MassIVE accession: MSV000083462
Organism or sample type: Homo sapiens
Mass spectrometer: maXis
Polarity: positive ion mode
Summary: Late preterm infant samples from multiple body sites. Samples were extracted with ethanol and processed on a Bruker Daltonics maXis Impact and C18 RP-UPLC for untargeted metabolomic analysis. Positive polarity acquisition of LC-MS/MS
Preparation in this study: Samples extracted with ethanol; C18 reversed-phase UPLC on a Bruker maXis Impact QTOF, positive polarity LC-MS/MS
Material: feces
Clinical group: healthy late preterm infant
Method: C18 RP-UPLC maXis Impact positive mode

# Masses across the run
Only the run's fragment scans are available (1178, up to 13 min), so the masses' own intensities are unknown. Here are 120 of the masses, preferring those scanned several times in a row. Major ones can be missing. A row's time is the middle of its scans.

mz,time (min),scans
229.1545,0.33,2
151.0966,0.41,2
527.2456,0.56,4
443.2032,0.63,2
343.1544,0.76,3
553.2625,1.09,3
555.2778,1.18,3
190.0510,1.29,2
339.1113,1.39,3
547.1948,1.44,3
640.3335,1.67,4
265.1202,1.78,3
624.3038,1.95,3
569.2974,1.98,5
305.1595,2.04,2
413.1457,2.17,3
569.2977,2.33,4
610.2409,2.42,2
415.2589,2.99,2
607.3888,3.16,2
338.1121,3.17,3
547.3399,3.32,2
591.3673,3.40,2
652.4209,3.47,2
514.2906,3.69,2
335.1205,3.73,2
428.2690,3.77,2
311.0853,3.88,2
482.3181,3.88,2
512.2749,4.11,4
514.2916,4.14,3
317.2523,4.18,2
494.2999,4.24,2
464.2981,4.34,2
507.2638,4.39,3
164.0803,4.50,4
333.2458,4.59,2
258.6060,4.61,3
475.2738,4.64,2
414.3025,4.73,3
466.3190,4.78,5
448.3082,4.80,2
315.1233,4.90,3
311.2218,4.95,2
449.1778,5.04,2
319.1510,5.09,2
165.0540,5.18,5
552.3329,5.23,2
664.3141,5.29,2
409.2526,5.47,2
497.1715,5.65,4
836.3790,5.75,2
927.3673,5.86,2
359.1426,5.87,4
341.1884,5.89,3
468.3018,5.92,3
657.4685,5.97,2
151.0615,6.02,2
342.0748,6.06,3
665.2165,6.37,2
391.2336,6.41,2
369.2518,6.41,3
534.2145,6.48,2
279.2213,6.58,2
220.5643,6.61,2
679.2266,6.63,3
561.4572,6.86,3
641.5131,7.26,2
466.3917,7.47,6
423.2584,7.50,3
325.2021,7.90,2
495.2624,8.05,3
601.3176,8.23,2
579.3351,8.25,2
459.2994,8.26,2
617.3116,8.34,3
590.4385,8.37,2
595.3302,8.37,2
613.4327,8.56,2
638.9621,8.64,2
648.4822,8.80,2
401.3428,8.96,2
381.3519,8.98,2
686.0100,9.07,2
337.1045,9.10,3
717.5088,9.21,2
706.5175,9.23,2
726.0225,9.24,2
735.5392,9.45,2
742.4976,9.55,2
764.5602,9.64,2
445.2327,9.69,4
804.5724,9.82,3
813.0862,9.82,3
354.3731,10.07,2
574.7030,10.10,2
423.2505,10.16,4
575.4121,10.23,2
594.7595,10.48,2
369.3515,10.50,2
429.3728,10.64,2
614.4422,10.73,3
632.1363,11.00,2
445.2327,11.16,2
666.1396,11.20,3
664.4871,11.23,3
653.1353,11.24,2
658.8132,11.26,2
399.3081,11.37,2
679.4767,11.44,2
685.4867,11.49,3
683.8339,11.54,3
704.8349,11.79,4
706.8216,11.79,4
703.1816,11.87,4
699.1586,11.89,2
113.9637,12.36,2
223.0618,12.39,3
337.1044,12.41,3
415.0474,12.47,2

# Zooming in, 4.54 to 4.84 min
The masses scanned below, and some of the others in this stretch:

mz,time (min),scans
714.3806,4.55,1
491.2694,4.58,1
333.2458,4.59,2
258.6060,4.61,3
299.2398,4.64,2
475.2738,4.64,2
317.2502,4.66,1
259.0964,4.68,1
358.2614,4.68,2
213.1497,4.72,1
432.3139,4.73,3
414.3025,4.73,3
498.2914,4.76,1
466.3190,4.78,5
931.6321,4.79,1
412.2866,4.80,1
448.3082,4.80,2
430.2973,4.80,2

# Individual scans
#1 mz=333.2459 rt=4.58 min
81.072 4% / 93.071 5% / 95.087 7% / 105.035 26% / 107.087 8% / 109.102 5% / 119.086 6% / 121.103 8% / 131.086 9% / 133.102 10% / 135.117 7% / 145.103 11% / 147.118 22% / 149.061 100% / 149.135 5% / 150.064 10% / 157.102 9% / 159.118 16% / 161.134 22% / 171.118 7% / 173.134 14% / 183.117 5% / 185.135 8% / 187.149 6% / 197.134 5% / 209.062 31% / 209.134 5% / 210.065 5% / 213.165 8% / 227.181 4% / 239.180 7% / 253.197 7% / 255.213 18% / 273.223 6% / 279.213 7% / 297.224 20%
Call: Tentative composition C21H33O3+.
Structure candidates for C21H32O3 [M+H]+, most likely first: 17alpha-hydroxypregnenolone, CC(=O)C1(O)CCC2C3CC=C4CC(O)CCC4(C)C3CCC21C: 6%; Alfaxalone, CC(=O)C1CCC2C3CCC4CC(O)CCC4(C)C3C(=O)CC12C: 4%; something else: 90%
Peak formulas, by exact mass: 297.224: C21H29O+ loss of 2 H2O; 279.213: C21H27+ loss of 3 H2O; 273.223: C19H29O+ loss of C2H4O2; 255.213: C19H27+ loss of C2H6O3; 253.197: C19H25+; 239.180: C18H23+; 227.181: C17H23+; 213.165: C16H21+; 187.149: C14H19+; 185.135: C14H17+; 183.117: C14H15+; 173.134: C13H17+; 171.118: C13H15+; 161.134: C12H17+; 159.118: C12H15+; 157.102: C12H13+; 149.135: C11H17+; 149.061: C9H9O2+; 147.118: C11H15+; 145.103: C11H13+; 135.117: C10H15+; 133.102: C10H13+; 131.086: C10H11+; 121.103: C9H13+; 119.086: C9H11+; 109.102: C8H13+; 107.087: C8H11+; 105.035: C7H5O+; 95.087: C7H11+; 93.071: C7H9+

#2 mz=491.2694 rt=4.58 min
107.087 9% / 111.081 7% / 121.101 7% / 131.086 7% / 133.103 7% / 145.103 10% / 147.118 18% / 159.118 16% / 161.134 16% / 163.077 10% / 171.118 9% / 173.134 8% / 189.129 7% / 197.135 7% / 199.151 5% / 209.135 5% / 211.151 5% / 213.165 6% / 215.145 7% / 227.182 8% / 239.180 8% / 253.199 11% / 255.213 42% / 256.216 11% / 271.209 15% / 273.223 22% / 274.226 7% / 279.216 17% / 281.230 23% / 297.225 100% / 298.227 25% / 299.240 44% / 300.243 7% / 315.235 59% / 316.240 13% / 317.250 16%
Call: Tentative composition C27H39O8+. A better scan would help confirm this.
Peak formulas, by exact mass: 317.250: C21H33O2+; 315.235: C21H31O2+; 299.240: C21H31O+; 297.225: C21H29O+; 281.230: C21H29+; 279.216: C14H31O5+; 273.223: C19H29O+; 271.209: C19H27O+; 255.213: C19H27+; 253.199: C19H25+; 239.180: C18H23+; 227.182: C17H23+; 215.145: C15H19O+; 213.165: C16H21+; 211.151: C16H19+; 209.135: C16H17+; 199.151: C15H19+; 197.135: C15H17+; 189.129: C13H17O+; 173.134: C13H17+; 171.118: C13H15+; 163.077: C10H11O2+; 161.134: C12H17+; 159.118: C12H15+; 147.118: C11H15+; 145.103: C11H13+; 133.103: C10H13+; 131.086: C10H11+; 121.101: C9H13+; 111.081: C7H11O+; 107.087: C8H11+

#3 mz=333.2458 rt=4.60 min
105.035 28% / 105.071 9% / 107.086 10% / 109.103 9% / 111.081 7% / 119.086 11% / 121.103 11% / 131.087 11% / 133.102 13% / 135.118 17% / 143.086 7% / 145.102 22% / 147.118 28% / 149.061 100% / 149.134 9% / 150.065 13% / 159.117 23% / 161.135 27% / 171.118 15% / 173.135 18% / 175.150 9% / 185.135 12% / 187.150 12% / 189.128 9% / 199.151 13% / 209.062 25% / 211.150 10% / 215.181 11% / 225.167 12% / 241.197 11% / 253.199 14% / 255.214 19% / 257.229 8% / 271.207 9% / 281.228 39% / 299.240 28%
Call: Composition C21H33O3+; not identified further. A better scan would help confirm this.
Structure candidates for C21H32O3 [M+H]+, most likely first: Alfaxalone, CC(=O)C1CCC2C3CCC4CC(O)CCC4(C)C3C(=O)CC12C: 11%; something else: 89%
Peak formulas, by exact mass: 271.207: C19H27O+ loss of C2H6O2; 257.229: C19H29+ loss of C2H4O3; 255.214: C19H27+ loss of C2H6O3; 253.199: C19H25+; 241.197: C18H25+ loss of C3H8O3; 215.181: C16H23+; 199.151: C15H19+; 189.128: C13H17O+; 187.150: C14H19+; 185.135: C14H17+; 175.150: C13H19+; 173.135: C13H17+; 171.118: C13H15+; 161.135: C12H17+; 159.117: C12H15+; 149.134: C11H17+; 149.061: C9H9O2+; 147.118: C11H15+; 145.102: C11H13+; 143.086: C11H11+; 135.118: C10H15+; 133.102: C10H13+; 131.087: C10H11+; 121.103: C9H13+; 119.086: C9H11+; 111.081: C7H11O+; 109.103: C8H13+; 107.086: C8H11+; 105.071: C8H9+; 105.035: C7H5O+

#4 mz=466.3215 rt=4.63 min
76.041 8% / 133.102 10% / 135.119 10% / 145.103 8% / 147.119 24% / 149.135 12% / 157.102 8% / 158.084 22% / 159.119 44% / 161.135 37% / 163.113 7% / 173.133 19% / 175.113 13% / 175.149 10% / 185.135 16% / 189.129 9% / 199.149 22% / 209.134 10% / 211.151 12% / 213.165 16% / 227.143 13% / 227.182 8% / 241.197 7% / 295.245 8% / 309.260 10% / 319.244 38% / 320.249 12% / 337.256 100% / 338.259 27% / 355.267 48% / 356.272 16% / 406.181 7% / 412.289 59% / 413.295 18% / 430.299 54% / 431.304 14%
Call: Tentatively glycohyocholic acid, CC(CCC(=O)NCC(=O)O)C1CCC2C3C(O)C(O)C4CC(O)CCC4(C)C3CCC12C (C26H43NO6, [M+H]+). A better scan would help confirm this.
Structure candidates for C26H43NO6 [M+H]+, most likely first: glycohyocholic acid, CC(CCC(=O)NCC(=O)O)C1CCC2C3C(O)C(O)C4CC(O)CCC4(C)C3CCC12C: 50%; CC(CCC(=O)NCC(=O)O)C1CCC2C3(O)CCC4CC(O)CCC4(C)C3CC(O)C12C: 6%; CC(CCC(=O)NCC(=O)O)C1CCC2C3CC(O)C4(O)CC(O)CCC4(C)C3CCC12C: 5%; something else: 39%
Peak formulas, by exact mass: 430.299: C26H40NO4+ loss of 2 H2O; 412.289: C26H38NO3+ loss of 3 H2O; 355.267: C24H35O2+; 319.244: C24H31+; 309.260: C23H33+; 241.197: C18H25+; 227.182: C17H23+; 227.143: C16H19O+; 213.165: C16H21+; 211.151: C16H19+; 209.134: C16H17+; 199.149: C15H19+; 189.129: C13H17O+; 185.135: C14H17+; 175.149: C13H19+; 175.113: C12H15O+; 173.133: C13H17+; 163.113: C11H15O+; 161.135: C12H17+; 159.119: C12H15+; 158.084: C7H12NO3+; 157.102: C12H13+; 149.135: C11H17+; 147.119: C11H15+; 145.103: C11H13+; 135.119: C10H15+; 133.102: C10H13+; 76.041: C2H6NO2+

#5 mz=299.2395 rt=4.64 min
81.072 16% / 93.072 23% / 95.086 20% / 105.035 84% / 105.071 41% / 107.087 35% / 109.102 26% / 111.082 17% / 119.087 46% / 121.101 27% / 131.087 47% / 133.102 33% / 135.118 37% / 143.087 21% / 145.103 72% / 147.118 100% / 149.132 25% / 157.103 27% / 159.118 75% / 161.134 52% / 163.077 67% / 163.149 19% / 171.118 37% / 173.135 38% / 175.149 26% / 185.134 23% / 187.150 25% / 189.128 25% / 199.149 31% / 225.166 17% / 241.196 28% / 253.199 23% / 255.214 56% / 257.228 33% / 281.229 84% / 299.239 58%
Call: Tentative composition C21H31O+. A better scan would help confirm this.
Structure candidates, most likely first: CC(=O)C1(O)CCC2C3CCC4CC(O)CCC4(C)C3CCC21C as [M+H-2H2O]+: 12%; 5beta-pregnan-3,20-dione, CC(=O)C1CCC2C3CCC4CC(=O)CCC4(C)C3CCC12C as [M+H-H2O]+: 11%; CC(=O)C1(O)CCC2C3CCC4CCC=CC4(C)C3CCC21C as [M+H-H2O]+: 5%; something else: 72%
Peak formulas, by exact mass: 299.239: C21H31O+ precursor; 281.229: C21H29+ loss of H2O; 257.228: C19H29+ loss of C2H2O; 255.214: C19H27+ loss of C2H4O; 241.196: C18H25+ loss of C3H6O; 225.166: C17H21+ loss of C4H10O; 199.149: C15H19+; 189.128: C13H17O+; 187.150: C14H19+; 185.134: C14H17+; 175.149: C13H19+; 173.135: C13H17+; 171.118: C13H15+; 163.149: C12H19+; 161.134: C12H17+; 159.118: C12H15+; 157.103: C12H13+; 149.132: C11H17+; 147.118: C11H15+; 145.103: C11H13+; 143.087: C11H11+; 135.118: C10H15+; 133.102: C10H13+; 131.087: C10H11+; 121.101: C9H13+; 119.087: C9H11+; 111.082: C7H11O+; 109.102: C8H13+; 107.087: C8H11+; 105.071: C8H9+; 105.035: C7H5O+; 95.086: C7H11+; 93.072: C7H9+

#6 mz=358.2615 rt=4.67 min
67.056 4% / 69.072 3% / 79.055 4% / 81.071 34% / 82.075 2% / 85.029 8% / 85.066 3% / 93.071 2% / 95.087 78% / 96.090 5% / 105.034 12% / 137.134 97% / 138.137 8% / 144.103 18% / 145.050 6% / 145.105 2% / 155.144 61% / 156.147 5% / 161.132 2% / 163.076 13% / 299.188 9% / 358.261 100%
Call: Likely formula C19H35NO5 ([M+H]+, ion C19H36NO5+).
Peak formulas, by exact mass: 358.261: C19H36NO5+ precursor; 299.188: C16H27O5+ loss of C3H9N; 163.076: C10H11O2+; 155.144: C10H19O+; 145.050: C6H9O4+; 144.103: C7H14NO2+; 137.134: C10H17+; 105.034: C7H5O+; 95.087: C7H11+; 85.029: C4H5O2+; 81.071: C6H9+; 67.056: C5H7+

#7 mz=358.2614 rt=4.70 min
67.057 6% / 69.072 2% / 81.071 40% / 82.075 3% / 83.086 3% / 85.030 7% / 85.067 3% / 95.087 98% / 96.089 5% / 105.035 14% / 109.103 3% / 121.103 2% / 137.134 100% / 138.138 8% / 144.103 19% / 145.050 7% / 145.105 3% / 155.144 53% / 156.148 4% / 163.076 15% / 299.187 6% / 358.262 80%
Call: Likely formula C19H35NO5 ([M+H]+, ion C19H36NO5+).
Peak formulas, by exact mass: 358.262: C19H36NO5+ precursor; 299.187: C16H27O5+ loss of C3H9N; 163.076: C10H11O2+; 155.144: C10H19O+; 145.050: C6H9O4+; 144.103: C7H14NO2+; 137.134: C10H17+; 105.035: C7H5O+; 95.087: C7H11+; 85.030: C4H5O2+; 81.071: C6H9+

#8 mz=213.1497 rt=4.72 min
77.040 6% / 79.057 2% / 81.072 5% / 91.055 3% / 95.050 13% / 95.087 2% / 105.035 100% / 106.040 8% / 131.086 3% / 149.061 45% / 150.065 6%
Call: Tentative composition C12H21O3+. A better scan would help confirm this.
Peak formulas, by exact mass: 105.035: C7H5O+; 95.050: C6H7O+; 81.072: C6H9+; 77.040: C6H5+

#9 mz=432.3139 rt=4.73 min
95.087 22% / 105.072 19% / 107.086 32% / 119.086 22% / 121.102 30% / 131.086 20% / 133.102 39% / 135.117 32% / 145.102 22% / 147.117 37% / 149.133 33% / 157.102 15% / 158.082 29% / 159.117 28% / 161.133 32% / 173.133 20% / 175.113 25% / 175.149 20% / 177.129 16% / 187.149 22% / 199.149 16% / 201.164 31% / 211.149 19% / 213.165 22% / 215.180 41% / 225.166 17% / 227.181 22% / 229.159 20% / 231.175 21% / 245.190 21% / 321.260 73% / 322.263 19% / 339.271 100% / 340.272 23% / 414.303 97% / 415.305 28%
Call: Tentatively glycodeoxycholic acid, CC(CCC(=O)NCC(=O)O)C1CCC2C3CCC4CC(O)CCC4(C)C3CC(O)C12C (C26H43NO5, [M+H-H2O]+). A better scan would help confirm this.
Structure candidates for C26H43NO5 [M+H-H2O]+, most likely first: glycodeoxycholic acid, CC(CCC(=O)NCC(=O)O)C1CCC2C3CCC4CC(O)CCC4(C)C3CC(O)C12C: 53%; Glycoursodeoxycholic acid, CC(CCC(=O)NCC(=O)O)C1CCC2C3C(O)CC4CC(O)CCC4(C)C3CCC12C: 6%; something else: 41%
Peak formulas, by exact mass: 414.303: C26H40NO3+ loss of H2O; 339.271: C24H35O+ loss of C2H7NO3; 321.260: C24H33+; 245.190: C17H25O+; 231.175: C16H23O+; 229.159: C16H21O+; 227.181: C17H23+; 225.166: C17H21+; 215.180: C16H23+; 213.165: C16H21+; 211.149: C16H19+; 201.164: C15H21+; 199.149: C15H19+; 187.149: C14H19+; 177.129: C12H17O+; 175.149: C13H19+; 175.113: C12H15O+; 173.133: C13H17+; 161.133: C12H17+; 159.117: C12H15+; 158.082: C7H12NO3+; 157.102: C12H13+; 149.133: C11H17+; 147.117: C11H15+; 145.102: C11H13+; 135.117: C10H15+; 133.102: C10H13+; 131.086: C10H11+; 121.102: C9H13+; 119.086: C9H11+; 107.086: C8H11+; 105.072: C8H9+; 95.087: C7H11+

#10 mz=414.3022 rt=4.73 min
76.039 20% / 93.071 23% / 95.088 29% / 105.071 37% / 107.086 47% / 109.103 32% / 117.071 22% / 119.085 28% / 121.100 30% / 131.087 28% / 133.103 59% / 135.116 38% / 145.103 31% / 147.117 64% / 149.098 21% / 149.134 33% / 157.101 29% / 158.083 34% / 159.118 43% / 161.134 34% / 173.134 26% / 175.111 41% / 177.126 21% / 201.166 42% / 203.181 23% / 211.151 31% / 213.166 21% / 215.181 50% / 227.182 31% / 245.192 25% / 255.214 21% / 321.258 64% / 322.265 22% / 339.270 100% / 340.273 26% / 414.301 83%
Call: Appears at about the same time as scan 9, and the two masses fit one molecule, C26H43NO5, as [M+H-H2O]+ there and [M+H-2H2O]+ here. Tentatively glycodeoxycholic acid, CC(CCC(=O)NCC(=O)O)C1CCC2C3CCC4CC(O)CCC4(C)C3CC(O)C12C (C26H43NO5, [M+H-2H2O]+).
Structure candidates for C26H43NO5 [M+H-2H2O]+, most likely first: glycodeoxycholic acid, CC(CCC(=O)NCC(=O)O)C1CCC2C3CCC4CC(O)CCC4(C)C3CC(O)C12C: 53%; something else: 47%
Peak formulas, by exact mass: 414.301: C26H40NO3+ precursor; 339.270: C24H35O+ loss of C2H5NO2; 321.258: C24H33+ loss of C2H7NO3; 255.214: C19H27+; 245.192: C17H25O+; 227.182: C17H23+; 215.181: C16H23+; 213.166: C16H21+; 211.151: C16H19+; 203.181: C15H23+; 201.166: C15H21+; 177.126: C12H17O+; 175.111: C12H15O+; 173.134: C13H17+; 161.134: C12H17+; 159.118: C12H15+; 158.083: C7H12NO3+; 157.101: C12H13+; 149.134: C11H17+; 149.098: C10H13O+; 147.117: C11H15+; 145.103: C11H13+; 135.116: C10H15+; 133.103: C10H13+; 131.087: C10H11+; 121.100: C9H13+; 119.085: C9H11+; 117.071: C9H9+; 109.103: C8H13+; 107.086: C8H11+; 105.071: C8H9+; 93.071: C7H9+; 76.039: C2H6NO2+

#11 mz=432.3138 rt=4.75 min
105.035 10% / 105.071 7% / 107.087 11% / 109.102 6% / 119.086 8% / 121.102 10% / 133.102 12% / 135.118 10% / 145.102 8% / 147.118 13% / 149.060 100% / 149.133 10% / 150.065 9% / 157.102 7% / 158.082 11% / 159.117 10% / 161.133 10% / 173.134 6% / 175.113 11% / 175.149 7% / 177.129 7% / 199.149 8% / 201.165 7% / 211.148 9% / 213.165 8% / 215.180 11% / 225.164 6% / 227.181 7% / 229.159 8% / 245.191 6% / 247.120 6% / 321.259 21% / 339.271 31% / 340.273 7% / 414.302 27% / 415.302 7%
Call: Tentatively glycodeoxycholic acid, CC(CCC(=O)NCC(=O)O)C1CCC2C3CCC4CC(O)CCC4(C)C3CC(O)C12C (C26H43NO5, [M+H-H2O]+).
Structure candidates for C26H43NO5 [M+H-H2O]+, most likely first: glycodeoxycholic acid, CC(CCC(=O)NCC(=O)O)C1CCC2C3CCC4CC(O)CCC4(C)C3CC(O)C12C: 57%; Glycoursodeoxycholic acid, CC(CCC(=O)NCC(=O)O)C1CCC2C3C(O)CC4CC(O)CCC4(C)C3CCC12C: 7%; something else: 36%
Peak formulas, by exact mass: 414.302: C26H40NO3+ loss of H2O; 339.271: C24H35O+ loss of C2H7NO3; 321.259: C24H33+; 245.191: C17H25O+; 229.159: C16H21O+; 227.181: C17H23+; 225.164: C17H21+; 215.180: C16H23+; 213.165: C16H21+; 211.148: C16H19+; 201.165: C15H21+; 199.149: C15H19+; 177.129: C12H17O+; 175.149: C13H19+; 175.113: C12H15O+; 173.134: C13H17+; 161.133: C12H17+; 159.117: C12H15+; 158.082: C7H12NO3+; 157.102: C12H13+; 149.133: C11H17+; 149.060: C9H9O2+; 147.118: C11H15+; 145.102: C11H13+; 135.118: C10H15+; 133.102: C10H13+; 121.102: C9H13+; 119.086: C9H11+; 109.102: C8H13+; 107.087: C8H11+; 105.071: C8H9+; 105.035: C7H5O+

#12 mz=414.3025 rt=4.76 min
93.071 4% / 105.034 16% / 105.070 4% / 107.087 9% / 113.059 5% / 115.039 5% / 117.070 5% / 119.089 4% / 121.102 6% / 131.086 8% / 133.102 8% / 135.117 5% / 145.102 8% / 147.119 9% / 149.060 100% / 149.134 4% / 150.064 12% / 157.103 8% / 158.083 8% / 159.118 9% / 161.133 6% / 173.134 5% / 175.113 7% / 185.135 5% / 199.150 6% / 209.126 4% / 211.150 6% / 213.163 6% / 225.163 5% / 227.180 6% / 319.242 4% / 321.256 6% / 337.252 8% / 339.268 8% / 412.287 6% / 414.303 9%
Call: Elutes with scan 9, and together they fit one molecule, C26H43NO5, as [M+H-H2O]+ there and [M+H-2H2O]+ here. Going by this scan only: [M+H-2H2O]+ of C26H43NO5; a weak lead is Glycoursodeoxycholic acid, CC(CCC(=O)NCC(=O)O)C1CCC2C3C(O)CC4CC(O)CCC4(C)C3CCC12C or something close to it. A better scan would help confirm this.
Peak formulas, by exact mass: 414.303: C26H40NO3+ precursor; 339.268: C24H35O+ loss of C2H5NO2; 337.252: C24H33O+ loss of C2H7NO2; 321.256: C24H33+ loss of C2H7NO3; 319.242: C24H31+; 227.180: C17H23+; 225.163: C17H21+; 213.163: C16H21+; 211.150: C16H19+; 199.150: C15H19+; 185.135: C14H17+; 175.113: C12H15O+; 173.134: C13H17+; 161.133: C12H17+; 159.118: C12H15+; 158.083: C7H12NO3+; 157.103: C12H13+; 149.134: C11H17+; 149.060: C9H9O2+; 147.119: C11H15+; 145.102: C11H13+; 135.117: C10H15+; 133.102: C10H13+; 131.086: C10H11+; 121.102: C9H13+; 117.070: C9H9+; 115.039: C5H7O3+; 113.059: C6H9O2+; 107.087: C8H11+; 105.070: C8H9+; 105.034: C7H5O+; 93.071: C7H9+

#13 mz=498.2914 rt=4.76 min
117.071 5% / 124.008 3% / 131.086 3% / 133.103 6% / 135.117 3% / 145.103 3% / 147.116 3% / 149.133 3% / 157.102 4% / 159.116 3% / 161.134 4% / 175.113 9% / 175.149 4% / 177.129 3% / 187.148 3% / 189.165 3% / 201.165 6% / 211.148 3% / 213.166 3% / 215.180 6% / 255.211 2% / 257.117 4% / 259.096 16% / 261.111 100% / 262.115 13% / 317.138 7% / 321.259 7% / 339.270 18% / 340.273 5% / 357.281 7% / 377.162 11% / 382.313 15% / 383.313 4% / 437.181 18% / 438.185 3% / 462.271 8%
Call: Tentative composition C26H44NO6S+. A better scan would help confirm this.
Peak formulas, by exact mass: 462.271: C26H40NO4S+ loss of 2 H2O; 382.313: C23H44NOS+; 261.111: C15H17O4+; 259.096: C15H15O4+; 215.180: C16H23+; 201.165: C15H21+; 175.113: C12H15O+; 133.103: C10H13+; 117.071: C9H9+

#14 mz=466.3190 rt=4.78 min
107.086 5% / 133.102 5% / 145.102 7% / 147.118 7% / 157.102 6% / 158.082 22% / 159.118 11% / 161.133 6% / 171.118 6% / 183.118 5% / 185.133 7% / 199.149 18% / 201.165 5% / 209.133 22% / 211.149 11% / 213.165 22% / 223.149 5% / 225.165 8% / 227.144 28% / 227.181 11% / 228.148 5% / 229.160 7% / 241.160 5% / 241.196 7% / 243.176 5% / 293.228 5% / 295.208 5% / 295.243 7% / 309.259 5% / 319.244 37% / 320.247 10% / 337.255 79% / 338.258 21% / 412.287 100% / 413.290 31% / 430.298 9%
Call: Likely glycocholic acid, CC(CCC(=O)NCC(=O)O)C1CCC2C3C(O)CC4CC(O)CCC4(C)C3CC(O)C12C (C26H43NO6, [M+H]+).
Structure candidates for C26H43NO6 [M+H]+, most likely first: glycocholic acid, CC(CCC(=O)NCC(=O)O)C1CCC2C3C(O)CC4CC(O)CCC4(C)C3CC(O)C12C: 88%; something else: 12%
Peak formulas, by exact mass: 430.298: C26H40NO4+ loss of 2 H2O; 412.287: C26H38NO3+ loss of 3 H2O; 337.255: C24H33O+; 319.244: C24H31+; 309.259: C23H33+; 243.176: C17H23O+; 241.196: C18H25+; 241.160: C17H21O+; 229.160: C16H21O+; 227.181: C17H23+; 227.144: C16H19O+; 225.165: C17H21+; 223.149: C17H19+; 213.165: C16H21+; 211.149: C16H19+; 209.133: C16H17+; 201.165: C15H21+; 199.149: C15H19+; 185.133: C14H17+; 183.118: C14H15+; 171.118: C13H15+; 161.133: C12H17+; 159.118: C12H15+; 158.082: C7H12NO3+ (piece *C(C)CCC(=O)NCC(=O)O); 157.102: C12H13+; 147.118: C11H15+; 145.102: C11H13+; 133.102: C10H13+; 107.086: C8H11+

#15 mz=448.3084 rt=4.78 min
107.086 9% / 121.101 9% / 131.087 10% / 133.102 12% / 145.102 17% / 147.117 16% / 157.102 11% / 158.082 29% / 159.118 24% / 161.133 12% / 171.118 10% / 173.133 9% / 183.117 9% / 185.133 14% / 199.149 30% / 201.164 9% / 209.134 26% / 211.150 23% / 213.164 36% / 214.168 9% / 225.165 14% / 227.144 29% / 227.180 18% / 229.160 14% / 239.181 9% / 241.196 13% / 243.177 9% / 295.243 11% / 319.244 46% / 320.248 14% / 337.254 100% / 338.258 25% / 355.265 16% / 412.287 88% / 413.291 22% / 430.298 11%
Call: Tentatively glycocholic acid, CC(CCC(=O)NCC(=O)O)C1CCC2C3C(O)CC4CC(O)CCC4(C)C3CC(O)C12C (C26H43NO6, [M+H-H2O]+).
Structure candidates for C26H43NO6 [M+H-H2O]+, most likely first: glycocholic acid, CC(CCC(=O)NCC(=O)O)C1CCC2C3C(O)CC4CC(O)CCC4(C)C3CC(O)C12C: 56%; CC(CCC(=O)NCC(=O)O)C1CCC2C3(O)CCC4CC(O)CCC4(C)C3CC(O)C12C: 3%; something else: 41%
Peak formulas, by exact mass: 430.298: C26H40NO4+ loss of H2O; 412.287: C26H38NO3+ loss of 2 H2O; 355.265: C24H35O2+ loss of C2H7NO3; 337.254: C24H33O+; 319.244: C24H31+; 295.243: C22H31+; 243.177: C17H23O+; 241.196: C18H25+; 239.181: C18H23+; 229.160: C16H21O+; 227.180: C17H23+; 227.144: C16H19O+; 225.165: C17H21+; 213.164: C16H21+; 211.150: C16H19+; 209.134: C16H17+; 201.164: C15H21+; 199.149: C15H19+; 185.133: C14H17+; 183.117: C14H15+; 173.133: C13H17+; 171.118: C13H15+; 161.133: C12H17+; 159.118: C12H15+; 158.082: C7H12NO3+; 157.102: C12H13+; 147.117: C11H15+; 145.102: C11H13+; 133.102: C10H13+; 131.087: C10H11+; 121.101: C9H13+; 107.086: C8H11+

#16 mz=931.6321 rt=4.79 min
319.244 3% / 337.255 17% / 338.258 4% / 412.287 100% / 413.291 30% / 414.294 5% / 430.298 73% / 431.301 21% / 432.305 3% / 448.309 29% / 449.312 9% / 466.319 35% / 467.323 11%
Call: Appears at about the same time as scan 14, and the two masses fit one molecule, C26H43NO6, as [M+H]+ there and [2M+H]+ here. [2M+H]+ of C26H43NO6; probably glycocholic acid, CC(CCC(=O)NCC(=O)O)C1CCC2C3C(O)CC4CC(O)CCC4(C)C3CC(O)C12C or a near isomer. Another ion of the same compound would help confirm this.
Peak formulas, by exact mass: 466.319: C26H44NO6+; 448.309: C26H42NO5+; 430.298: C26H40NO4+; 337.255: C24H33O+

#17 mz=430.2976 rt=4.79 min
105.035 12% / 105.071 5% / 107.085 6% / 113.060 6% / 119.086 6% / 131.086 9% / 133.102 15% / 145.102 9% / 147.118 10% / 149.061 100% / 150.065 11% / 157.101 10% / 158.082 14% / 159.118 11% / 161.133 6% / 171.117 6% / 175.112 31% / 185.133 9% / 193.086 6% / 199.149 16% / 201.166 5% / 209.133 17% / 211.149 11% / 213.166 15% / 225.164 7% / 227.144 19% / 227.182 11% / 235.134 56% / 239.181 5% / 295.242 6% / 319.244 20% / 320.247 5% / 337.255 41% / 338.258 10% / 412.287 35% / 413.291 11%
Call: Comes out with scan 14, and together they fit one molecule, C26H43NO6, as [M+H]+ there and [M+H-2H2O]+ here. [M+H-2H2O]+ of C26H43NO6; probably glycocholic acid, CC(CCC(=O)NCC(=O)O)C1CCC2C3C(O)CC4CC(O)CCC4(C)C3CC(O)C12C or a near isomer.
Structure candidates for C26H43NO6 [M+H-2H2O]+, most likely first: glycocholic acid, CC(CCC(=O)NCC(=O)O)C1CCC2C3C(O)CC4CC(O)CCC4(C)C3CC(O)C12C: 14%; something else: 86%
Peak formulas, by exact mass: 412.287: C26H38NO3+ loss of H2O; 337.255: C24H33O+ loss of C2H7NO3; 319.244: C24H31+; 295.242: C22H31+; 239.181: C18H23+; 235.134: C14H19O3+; 227.182: C17H23+; 227.144: C16H19O+; 225.164: C17H21+; 213.166: C16H21+; 211.149: C16H19+; 209.133: C16H17+; 201.166: C15H21+; 199.149: C15H19+; 193.086: C11H13O3+; 185.133: C14H17+; 175.112: C12H15O+; 171.117: C13H15+; 161.133: C12H17+; 159.118: C12H15+; 158.082: C7H12NO3+; 157.101: C12H13+; 149.061: C9H9O2+; 147.118: C11H15+; 145.102: C11H13+; 133.102: C10H13+; 131.086: C10H11+; 119.086: C9H11+; 113.060: C6H9O2+; 107.085: C8H11+; 105.071: C8H9+; 105.035: C7H5O+

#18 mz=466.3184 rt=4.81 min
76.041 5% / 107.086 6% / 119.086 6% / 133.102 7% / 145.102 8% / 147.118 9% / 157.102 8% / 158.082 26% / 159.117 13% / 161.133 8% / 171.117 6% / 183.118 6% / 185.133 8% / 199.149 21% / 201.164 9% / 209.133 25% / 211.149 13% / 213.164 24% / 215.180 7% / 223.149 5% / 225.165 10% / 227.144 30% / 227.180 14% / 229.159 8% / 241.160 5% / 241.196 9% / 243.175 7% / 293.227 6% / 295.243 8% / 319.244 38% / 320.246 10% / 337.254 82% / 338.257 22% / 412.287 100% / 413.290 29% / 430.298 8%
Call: Tentatively glycocholic acid, CC(CCC(=O)NCC(=O)O)C1CCC2C3C(O)CC4CC(O)CCC4(C)C3CC(O)C12C (C26H43NO6, [M+H]+).
Structure candidates for C26H43NO6 [M+H]+, most likely first: glycocholic acid, CC(CCC(=O)NCC(=O)O)C1CCC2C3C(O)CC4CC(O)CCC4(C)C3CC(O)C12C: 69%; CC(CCC(=O)NCC(=O)O)C1CCC2C3(O)CCC4CC(O)CCC4(C)C3CC(O)C12C: 6%; something else: 25%
Peak formulas, by exact mass: 430.298: C26H40NO4+ loss of 2 H2O; 412.287: C26H38NO3+ loss of 3 H2O; 337.254: C24H33O+; 319.244: C24H31+; 243.175: C17H23O+; 241.196: C18H25+; 241.160: C17H21O+; 229.159: C16H21O+; 227.180: C17H23+; 227.144: C16H19O+; 225.165: C17H21+; 223.149: C17H19+; 215.180: C16H23+; 213.164: C16H21+; 211.149: C16H19+; 209.133: C16H17+; 201.164: C15H21+; 199.149: C15H19+; 185.133: C14H17+; 183.118: C14H15+; 171.117: C13H15+; 161.133: C12H17+; 159.117: C12H15+; 158.082: C7H12NO3+; 157.102: C12H13+; 147.118: C11H15+; 145.102: C11H13+; 133.102: C10H13+; 119.086: C9H11+; 107.086: C8H11+; 76.041: C2H6NO2+

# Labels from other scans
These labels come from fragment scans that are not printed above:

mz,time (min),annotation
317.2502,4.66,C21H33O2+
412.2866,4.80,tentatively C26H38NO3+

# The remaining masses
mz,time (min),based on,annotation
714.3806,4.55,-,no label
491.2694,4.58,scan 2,tentatively C27H39O8+
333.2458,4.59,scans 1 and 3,tentatively C21H33O3+
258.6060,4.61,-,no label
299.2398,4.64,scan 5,tentatively C21H31O+
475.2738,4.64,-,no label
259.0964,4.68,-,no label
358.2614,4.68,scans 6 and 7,probably C19H35NO5 [M+H]+
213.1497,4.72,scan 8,tentatively C12H21O3+
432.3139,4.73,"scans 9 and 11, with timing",probably [M+H-H2O]+ of the molecule that gives 414.3025 (tentatively glycodeoxycholic acid)
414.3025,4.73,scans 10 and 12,"tentatively glycodeoxycholic acid, C26H43NO5 [M+H-2H2O]+"
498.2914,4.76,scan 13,tentatively C26H44NO6S+
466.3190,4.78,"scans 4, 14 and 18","likely glycocholic acid, C26H43NO6 [M+H]+"
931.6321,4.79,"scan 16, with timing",probably [2M+H]+ of the molecule that gives 466.3190 (likely glycocholic acid)
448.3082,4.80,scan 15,"tentatively glycocholic acid, C26H43NO6 [M+H-H2O]+"
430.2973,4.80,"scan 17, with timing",probably [M+H-2H2O]+ of the molecule that gives 466.3190 (likely glycocholic acid)

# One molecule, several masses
- At 4.73 min, 2 masses probably come from one molecule, tentatively glycodeoxycholic acid (C26H43NO5): 414.3025 [M+H-2H2O]+ and 432.3139 [M+H-H2O]+.
- At 4.78 min, 3 masses probably come from one molecule, likely glycocholic acid (C26H43NO6): 466.3190 [M+H]+, 430.2973 [M+H-2H2O]+ and 931.6321 [2M+H]+.